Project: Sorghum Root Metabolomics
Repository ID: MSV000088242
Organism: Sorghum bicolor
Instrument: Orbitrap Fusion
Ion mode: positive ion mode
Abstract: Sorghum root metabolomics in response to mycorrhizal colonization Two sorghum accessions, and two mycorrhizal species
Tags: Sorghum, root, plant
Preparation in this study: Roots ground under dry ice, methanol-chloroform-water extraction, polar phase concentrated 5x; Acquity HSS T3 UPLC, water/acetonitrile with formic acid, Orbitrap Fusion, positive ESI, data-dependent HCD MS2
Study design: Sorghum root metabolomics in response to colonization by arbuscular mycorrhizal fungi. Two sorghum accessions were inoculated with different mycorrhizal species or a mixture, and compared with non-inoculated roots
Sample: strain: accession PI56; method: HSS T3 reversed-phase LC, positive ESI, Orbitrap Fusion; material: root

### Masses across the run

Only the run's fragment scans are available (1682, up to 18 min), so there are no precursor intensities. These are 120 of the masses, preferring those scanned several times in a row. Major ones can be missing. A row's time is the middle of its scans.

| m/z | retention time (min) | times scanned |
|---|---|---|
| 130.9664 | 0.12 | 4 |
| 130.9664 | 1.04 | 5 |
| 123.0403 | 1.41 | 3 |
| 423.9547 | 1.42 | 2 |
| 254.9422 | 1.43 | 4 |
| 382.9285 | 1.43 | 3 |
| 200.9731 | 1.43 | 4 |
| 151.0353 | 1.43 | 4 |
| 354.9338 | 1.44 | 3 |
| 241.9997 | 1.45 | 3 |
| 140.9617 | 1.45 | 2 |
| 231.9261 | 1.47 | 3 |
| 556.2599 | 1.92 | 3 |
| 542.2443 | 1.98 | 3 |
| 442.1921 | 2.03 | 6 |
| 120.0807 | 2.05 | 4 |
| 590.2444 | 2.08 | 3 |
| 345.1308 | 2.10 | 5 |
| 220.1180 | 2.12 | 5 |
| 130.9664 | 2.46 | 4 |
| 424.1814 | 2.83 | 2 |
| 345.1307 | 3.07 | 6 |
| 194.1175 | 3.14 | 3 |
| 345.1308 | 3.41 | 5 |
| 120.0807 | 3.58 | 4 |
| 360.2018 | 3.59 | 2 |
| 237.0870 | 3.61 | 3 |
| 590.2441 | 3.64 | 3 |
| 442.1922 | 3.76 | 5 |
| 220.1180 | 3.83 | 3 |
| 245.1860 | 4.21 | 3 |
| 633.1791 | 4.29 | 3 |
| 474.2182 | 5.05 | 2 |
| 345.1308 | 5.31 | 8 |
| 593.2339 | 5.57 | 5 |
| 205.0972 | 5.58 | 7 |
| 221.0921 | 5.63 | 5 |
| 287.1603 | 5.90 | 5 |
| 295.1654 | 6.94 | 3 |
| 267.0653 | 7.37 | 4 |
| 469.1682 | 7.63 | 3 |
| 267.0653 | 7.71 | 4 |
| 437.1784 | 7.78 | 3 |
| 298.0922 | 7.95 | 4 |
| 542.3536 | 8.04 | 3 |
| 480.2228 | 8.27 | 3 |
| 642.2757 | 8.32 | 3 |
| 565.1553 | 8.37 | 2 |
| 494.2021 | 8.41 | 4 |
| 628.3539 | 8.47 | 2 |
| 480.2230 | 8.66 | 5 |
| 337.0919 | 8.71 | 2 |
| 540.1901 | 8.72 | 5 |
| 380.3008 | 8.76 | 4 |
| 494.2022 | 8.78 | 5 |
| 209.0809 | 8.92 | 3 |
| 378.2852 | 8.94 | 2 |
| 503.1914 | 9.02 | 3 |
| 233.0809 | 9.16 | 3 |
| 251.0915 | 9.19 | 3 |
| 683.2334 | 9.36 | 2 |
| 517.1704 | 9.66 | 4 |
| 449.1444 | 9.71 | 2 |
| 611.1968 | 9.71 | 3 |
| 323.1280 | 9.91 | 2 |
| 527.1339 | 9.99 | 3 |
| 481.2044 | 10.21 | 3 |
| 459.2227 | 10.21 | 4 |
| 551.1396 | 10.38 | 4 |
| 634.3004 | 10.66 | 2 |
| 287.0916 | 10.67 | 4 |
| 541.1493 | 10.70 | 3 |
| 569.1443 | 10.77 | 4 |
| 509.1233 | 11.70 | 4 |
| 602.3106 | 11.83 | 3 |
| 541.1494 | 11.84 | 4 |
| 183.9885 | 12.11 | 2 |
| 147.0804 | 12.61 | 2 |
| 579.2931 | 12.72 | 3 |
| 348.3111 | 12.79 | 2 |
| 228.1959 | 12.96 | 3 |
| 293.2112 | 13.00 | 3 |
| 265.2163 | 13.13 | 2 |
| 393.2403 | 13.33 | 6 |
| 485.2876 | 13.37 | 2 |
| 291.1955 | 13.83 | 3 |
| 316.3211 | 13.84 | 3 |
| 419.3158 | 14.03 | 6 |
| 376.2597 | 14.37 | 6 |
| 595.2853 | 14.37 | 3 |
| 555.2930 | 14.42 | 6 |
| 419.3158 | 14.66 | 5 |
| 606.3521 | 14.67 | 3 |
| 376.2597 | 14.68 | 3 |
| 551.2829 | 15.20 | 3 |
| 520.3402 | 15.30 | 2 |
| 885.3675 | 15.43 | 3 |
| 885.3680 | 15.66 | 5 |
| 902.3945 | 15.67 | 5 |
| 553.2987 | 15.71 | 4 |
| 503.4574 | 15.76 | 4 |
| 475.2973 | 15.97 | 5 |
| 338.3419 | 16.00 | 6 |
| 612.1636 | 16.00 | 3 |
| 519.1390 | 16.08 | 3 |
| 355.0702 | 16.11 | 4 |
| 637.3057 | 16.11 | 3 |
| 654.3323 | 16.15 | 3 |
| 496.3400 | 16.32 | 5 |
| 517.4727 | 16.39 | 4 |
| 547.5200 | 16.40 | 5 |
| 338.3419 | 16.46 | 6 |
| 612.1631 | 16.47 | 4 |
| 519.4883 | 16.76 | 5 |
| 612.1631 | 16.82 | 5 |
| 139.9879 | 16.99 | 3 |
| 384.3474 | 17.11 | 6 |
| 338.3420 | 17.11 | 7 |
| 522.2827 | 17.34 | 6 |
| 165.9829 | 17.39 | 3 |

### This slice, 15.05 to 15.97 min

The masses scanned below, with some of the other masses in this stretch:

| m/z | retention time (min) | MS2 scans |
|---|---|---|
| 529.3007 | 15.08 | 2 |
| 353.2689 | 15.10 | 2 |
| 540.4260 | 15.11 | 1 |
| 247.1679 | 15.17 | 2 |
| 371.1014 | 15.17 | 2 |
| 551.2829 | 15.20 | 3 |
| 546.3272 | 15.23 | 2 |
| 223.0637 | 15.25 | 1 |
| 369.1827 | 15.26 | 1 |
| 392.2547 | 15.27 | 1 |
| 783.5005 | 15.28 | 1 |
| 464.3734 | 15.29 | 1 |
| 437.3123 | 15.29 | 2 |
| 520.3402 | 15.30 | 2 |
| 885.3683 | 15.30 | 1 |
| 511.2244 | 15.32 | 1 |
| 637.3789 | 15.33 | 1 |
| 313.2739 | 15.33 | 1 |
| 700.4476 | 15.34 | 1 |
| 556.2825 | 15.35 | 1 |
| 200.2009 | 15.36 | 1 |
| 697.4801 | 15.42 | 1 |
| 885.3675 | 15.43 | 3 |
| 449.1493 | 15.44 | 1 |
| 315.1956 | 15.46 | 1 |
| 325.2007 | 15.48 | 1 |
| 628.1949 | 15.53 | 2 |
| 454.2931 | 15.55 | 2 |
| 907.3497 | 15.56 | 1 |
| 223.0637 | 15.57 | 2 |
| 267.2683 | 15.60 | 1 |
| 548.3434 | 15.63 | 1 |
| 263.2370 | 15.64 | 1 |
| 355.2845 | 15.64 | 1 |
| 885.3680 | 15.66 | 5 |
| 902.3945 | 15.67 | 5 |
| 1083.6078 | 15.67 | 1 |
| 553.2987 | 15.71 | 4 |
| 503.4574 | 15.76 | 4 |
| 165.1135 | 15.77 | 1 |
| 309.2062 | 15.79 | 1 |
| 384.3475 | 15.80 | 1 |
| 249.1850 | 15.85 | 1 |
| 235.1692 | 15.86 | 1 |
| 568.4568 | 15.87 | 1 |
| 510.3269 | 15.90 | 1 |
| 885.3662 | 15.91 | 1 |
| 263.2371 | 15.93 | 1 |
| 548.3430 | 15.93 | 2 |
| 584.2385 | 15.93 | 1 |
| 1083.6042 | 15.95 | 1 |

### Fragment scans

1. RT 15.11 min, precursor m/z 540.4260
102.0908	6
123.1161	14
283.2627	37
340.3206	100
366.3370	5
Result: Ion formula C31H58NO6+; adduct and structure open.

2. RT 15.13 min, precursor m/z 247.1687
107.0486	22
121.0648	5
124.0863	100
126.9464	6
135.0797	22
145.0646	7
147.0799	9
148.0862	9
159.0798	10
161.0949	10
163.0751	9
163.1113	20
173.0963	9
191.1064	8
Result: The ion at 124.0863 would be the monomer if this is a proton-bound dimer. Low-mass fragments fit 163.1113 C11H15O+, 135.0797 C9H11O+, 107.0486 C7H7O+.

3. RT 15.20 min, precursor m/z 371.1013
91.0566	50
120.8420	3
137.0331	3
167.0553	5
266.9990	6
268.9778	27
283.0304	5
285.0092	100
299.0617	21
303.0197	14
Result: Reads as siloxane background ion. (p = 0.95)

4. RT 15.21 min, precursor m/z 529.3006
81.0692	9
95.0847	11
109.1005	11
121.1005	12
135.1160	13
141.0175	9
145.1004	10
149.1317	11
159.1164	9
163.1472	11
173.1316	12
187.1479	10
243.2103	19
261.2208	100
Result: Ion C27H45O10+, likely [M+H]+ of C27H44O10; structure open. (p = 0.90) Likely class: Fatty Acyls.

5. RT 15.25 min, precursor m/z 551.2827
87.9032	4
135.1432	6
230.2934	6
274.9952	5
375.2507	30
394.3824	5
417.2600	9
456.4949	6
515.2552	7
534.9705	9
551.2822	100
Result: Ion formula C27H44NaO10+; adduct and structure open. A better scan would help confirm this.

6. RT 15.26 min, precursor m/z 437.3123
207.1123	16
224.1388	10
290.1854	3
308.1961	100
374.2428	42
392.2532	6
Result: Formula candidates: C23H41N4O4+ 0.74. If right, neutral C23H40N4O4, [M+H]+.

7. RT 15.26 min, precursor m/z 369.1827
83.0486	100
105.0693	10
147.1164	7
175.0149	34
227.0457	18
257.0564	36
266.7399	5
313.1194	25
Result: Ion formula probably C19H30O5P+. (p = 0.67).
Chance of each structure for C19H29O5P [M+H]+: CC(C)(C)c1ccc(OP2(=O)OCC3(COC3)CO2)c(C(C)(C)C)c1 (in silico): 0.14; other: 0.86

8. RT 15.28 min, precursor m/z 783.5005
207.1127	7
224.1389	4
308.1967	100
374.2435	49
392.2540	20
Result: Ion formula probably C42H67N6O8+. Another ion of the same compound would help confirm this. (p = 0.69)

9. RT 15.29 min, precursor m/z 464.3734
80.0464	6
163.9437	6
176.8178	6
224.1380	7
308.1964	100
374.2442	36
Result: Ion formula probably C28H50NO4+. (p = 0.62)

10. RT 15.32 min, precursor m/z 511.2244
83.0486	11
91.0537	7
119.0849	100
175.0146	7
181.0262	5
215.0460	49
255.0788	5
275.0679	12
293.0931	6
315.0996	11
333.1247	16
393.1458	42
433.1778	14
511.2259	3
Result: Ion formula probably C29H36O6P+. (p = 0.78).
Chance of each structure for C29H35O6P [M+H]+: CC(C)(c1ccccc1)c1ccc(OP2(=O)OCC(CO)(CO)CO2)c(C(C)(C)c2ccccc2)c1 (in silico): 0.10; other: 0.90

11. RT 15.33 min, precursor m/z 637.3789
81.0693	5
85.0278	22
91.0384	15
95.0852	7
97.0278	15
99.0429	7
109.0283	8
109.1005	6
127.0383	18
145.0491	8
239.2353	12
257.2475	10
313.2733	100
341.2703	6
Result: Ion formula probably C31H57O13+.

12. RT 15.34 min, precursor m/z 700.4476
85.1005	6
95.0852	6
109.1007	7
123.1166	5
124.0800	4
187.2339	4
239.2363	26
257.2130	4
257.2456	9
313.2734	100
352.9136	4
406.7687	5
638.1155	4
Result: Ion formula probably C33H66NO14+.

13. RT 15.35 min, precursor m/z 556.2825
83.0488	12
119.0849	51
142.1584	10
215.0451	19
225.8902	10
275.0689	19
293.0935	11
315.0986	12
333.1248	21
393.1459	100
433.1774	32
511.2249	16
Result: Low-mass fragments fit 142.1584 C9H20N+, 119.0849 C9H11+, 83.0488 C5H7O+.

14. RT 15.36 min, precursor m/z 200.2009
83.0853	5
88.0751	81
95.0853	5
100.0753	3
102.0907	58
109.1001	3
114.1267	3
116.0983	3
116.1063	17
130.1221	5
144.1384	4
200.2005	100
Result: [M+H]+ of C12H25NO; probably Dodecanamide, CCCCCCCCCCCC(N)=O or a near isomer. (p = 0.82) Likely class: Fatty Acyls.

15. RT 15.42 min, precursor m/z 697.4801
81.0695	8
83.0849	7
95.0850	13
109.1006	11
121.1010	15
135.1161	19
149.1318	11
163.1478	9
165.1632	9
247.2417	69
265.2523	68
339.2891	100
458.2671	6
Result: Low-mass fragments fit 149.1318 C11H17+, 135.1161 C10H15+, 121.1010 C9H13+, 109.1006 C8H13+, 95.0850 C7H11+.

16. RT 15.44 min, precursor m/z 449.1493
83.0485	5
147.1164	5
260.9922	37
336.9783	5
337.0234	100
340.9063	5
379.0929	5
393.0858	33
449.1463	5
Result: Ion C19H31O8P2+, likely [M+H]+ of C19H30O8P2; structure open.

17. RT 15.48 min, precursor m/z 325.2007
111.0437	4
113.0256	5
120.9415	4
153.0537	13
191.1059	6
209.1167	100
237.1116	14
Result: Ion C18H29O5+, likely [M+H]+ of C18H28O5; structure open. (p = 0.80)

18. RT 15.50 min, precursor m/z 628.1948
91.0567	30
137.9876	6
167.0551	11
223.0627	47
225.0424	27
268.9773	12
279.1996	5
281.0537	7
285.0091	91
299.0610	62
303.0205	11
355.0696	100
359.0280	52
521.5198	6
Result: Reads as siloxane background ion. (p = 0.95)

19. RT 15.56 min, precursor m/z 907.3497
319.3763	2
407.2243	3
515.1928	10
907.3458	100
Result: Tentatively CC(C)(c1ccccc1)c1ccc(OP2(=O)OCC3(CO2)COP(=O)(Oc2ccc(C(C)(C)c4ccccc4)cc2C(C)(C)c2ccccc2)OC3)c(C(C)(C)c2ccccc2)c1 (C53H58O8P2, [M+Na]+). Another ion of the same compound would help confirm this. (p = 0.52)

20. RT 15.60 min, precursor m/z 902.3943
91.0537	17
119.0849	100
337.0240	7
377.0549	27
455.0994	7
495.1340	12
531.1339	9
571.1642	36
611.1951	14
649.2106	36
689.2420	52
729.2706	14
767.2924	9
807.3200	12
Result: Ion formula probably C53H62NO8P2+. Another ion of the same compound would help confirm this. (p = 0.71)

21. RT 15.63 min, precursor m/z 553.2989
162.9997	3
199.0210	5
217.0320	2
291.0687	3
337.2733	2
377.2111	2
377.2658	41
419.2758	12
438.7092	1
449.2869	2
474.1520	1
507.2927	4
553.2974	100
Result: Ion C27H46NaO10+, likely [M+Na]+ of C27H46O10; structure open.

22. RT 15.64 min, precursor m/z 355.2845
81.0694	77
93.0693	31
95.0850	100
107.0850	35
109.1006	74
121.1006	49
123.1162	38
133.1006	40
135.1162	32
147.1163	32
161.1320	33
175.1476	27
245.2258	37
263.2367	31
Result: Ion C21H39O4+, likely [M+H]+ of C21H38O4; structure open. (p = 0.94)

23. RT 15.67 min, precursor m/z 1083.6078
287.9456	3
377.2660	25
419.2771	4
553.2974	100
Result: Comes out with scan 21, and the two masses fit one molecule, C27H46O10, as [M+Na]+ there and [2M+Na]+ here. The ion is then C54H92NaO20+.

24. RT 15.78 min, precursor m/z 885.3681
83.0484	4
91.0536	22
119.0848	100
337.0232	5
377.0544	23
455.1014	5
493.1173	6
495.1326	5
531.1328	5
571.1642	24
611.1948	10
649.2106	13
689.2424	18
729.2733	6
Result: Tentatively CC(C)(c1ccccc1)c1ccc(OP2(=O)OCC3(CO2)COP(=O)(Oc2ccc(C(C)(C)c4ccccc4)cc2C(C)(C)c2ccccc2)OC3)c(C(C)(C)c2ccccc2)c1 (C53H58O8P2, [M+H]+). (p = 0.58).
Chance of each structure for C53H58O8P2 [M+H]+: CC(C)(c1ccccc1)c1ccc(OP2(=O)OCC3(CO2)COP(=O)(Oc2ccc(C(C)(C)c4ccccc4)cc2C(C)(C)c2ccccc2)OC3)c(C(C)(C)c2ccccc2)c1: 0.58; other: 0.42

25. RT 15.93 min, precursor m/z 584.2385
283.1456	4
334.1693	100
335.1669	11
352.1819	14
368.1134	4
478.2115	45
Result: Ion formula probably C26H44KNO9P+. Another ion of the same compound would help confirm this.

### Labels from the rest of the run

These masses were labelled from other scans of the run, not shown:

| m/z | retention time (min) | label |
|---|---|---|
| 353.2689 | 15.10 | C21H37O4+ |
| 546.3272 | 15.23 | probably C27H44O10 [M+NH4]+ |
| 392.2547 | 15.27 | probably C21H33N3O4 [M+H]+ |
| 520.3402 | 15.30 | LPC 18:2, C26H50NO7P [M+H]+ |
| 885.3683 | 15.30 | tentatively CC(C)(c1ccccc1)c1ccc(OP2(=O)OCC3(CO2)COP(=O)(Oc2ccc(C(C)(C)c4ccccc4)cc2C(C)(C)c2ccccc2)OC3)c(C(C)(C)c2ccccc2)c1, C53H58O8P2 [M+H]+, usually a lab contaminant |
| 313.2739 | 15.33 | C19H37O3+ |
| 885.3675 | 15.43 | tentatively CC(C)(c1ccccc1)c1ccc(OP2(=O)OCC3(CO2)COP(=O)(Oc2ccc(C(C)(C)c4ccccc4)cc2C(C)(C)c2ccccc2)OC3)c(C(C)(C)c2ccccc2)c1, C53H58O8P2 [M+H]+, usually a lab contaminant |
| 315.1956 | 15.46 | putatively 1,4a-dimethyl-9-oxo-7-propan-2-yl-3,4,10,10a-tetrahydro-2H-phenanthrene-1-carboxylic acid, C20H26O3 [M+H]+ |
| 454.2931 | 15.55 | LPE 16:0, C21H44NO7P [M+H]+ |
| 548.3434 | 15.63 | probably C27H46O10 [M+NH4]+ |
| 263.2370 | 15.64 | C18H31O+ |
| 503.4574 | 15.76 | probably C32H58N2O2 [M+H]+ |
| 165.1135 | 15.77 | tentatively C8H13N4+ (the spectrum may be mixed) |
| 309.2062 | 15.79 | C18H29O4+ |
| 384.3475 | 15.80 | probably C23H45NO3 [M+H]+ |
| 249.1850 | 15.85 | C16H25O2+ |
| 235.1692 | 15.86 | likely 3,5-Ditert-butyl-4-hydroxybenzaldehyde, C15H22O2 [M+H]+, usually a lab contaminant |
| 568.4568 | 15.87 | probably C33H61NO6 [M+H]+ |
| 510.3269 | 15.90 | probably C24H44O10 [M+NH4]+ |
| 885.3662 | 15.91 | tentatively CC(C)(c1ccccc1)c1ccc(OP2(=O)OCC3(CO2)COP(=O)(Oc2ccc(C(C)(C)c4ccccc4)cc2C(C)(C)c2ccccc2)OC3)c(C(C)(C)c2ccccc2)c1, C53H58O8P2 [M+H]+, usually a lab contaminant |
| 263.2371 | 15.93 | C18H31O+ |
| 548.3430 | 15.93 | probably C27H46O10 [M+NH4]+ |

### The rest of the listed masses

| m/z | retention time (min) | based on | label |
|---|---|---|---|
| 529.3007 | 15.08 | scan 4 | probably C27H44O10 [M+H]+ |
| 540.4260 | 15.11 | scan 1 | probably C31H58NO6+ |
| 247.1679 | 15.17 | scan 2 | unlabelled |
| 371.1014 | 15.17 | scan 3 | probably a siloxane background ion |
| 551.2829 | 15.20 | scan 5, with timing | probably [M+Na]+ of the molecule that gives 546.3272 (C27H44O10) |
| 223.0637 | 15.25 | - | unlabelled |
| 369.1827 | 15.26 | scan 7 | tentatively C19H30O5P+ |
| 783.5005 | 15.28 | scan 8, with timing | probably [2M+H]+ of the molecule that gives 392.2547 (C21H33N3O4) |
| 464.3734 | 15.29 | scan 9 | tentatively C28H50NO4+ |
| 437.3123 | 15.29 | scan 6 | unlabelled |
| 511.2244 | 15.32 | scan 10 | tentatively C29H36O6P+ |
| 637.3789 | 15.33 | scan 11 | tentatively C31H57O13+ |
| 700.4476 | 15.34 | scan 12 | tentatively C33H66NO14+ |
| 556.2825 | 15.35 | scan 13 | unlabelled |
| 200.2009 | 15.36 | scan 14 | likely Dodecanamide or an isomer, C12H25NO [M+H]+, usually a lab contaminant |
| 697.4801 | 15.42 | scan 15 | unlabelled |
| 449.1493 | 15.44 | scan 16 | probably C19H30O8P2 [M+H]+ |
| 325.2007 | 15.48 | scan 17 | probably C18H28O5 [M+H]+ |
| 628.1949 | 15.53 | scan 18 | probably a siloxane background ion |
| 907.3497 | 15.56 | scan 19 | tentatively CC(C)(c1ccccc1)c1ccc(OP2(=O)OCC3(CO2)COP(=O)(Oc2ccc(C(C)(C)c4ccccc4)cc2C(C)(C)c2ccccc2)OC3)c(C(C)(C)c2ccccc2)c1, C53H58O8P2 [M+Na]+, usually a lab contaminant |
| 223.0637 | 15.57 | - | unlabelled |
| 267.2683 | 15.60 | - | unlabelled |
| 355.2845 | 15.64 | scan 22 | probably C21H38O4 [M+H]+ |
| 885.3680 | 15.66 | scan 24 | tentatively CC(C)(c1ccccc1)c1ccc(OP2(=O)OCC3(CO2)COP(=O)(Oc2ccc(C(C)(C)c4ccccc4)cc2C(C)(C)c2ccccc2)OC3)c(C(C)(C)c2ccccc2)c1, C53H58O8P2 [M+H]+, usually a lab contaminant |
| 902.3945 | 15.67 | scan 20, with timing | probably [M+NH4]+ of the molecule that gives 885.3680 (C53H58O8P2), usually a lab contaminant |
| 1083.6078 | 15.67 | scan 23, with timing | probably [2M+Na]+ of the molecule that gives 553.2987 (C27H46O10) |
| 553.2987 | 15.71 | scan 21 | probably C27H46O10 [M+Na]+ |
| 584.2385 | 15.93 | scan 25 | tentatively C26H44KNO9P+ |
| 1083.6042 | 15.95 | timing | probably [2M+Na]+ of the molecule that gives 548.3430 (C27H46O10) |

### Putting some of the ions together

- At 15.23 min, 2 masses probably come from one molecule, C27H44O10: 546.3272 [M+NH4]+ and 551.2829 [M+Na]+.
- At 15.27 min, 2 masses probably come from one molecule, C21H33N3O4: 392.2547 [M+H]+ and 783.5005 [2M+H]+.
- At 15.66 min, 2 masses probably come from one molecule, tentatively CC(C)(c1ccccc1)c1ccc(OP2(=O)OCC3(CO2)COP(=O)(Oc2ccc(C(C)(C)c4ccccc4)cc2C(C)(C)c2ccccc2)OC3)c(C(C)(C)c2ccccc2)c1 (C53H58O8P2), usually a lab contaminant: 885.3680 [M+H]+ and 902.3945 [M+NH4]+.
- At 15.71 min, 2 masses probably come from one molecule, C27H46O10: 553.2987 [M+Na]+ and 1083.6078 [2M+Na]+.
- At 15.93 min, 2 masses probably come from one molecule, C27H46O10: 548.3430 [M+NH4]+ and 1083.6042 [2M+Na]+.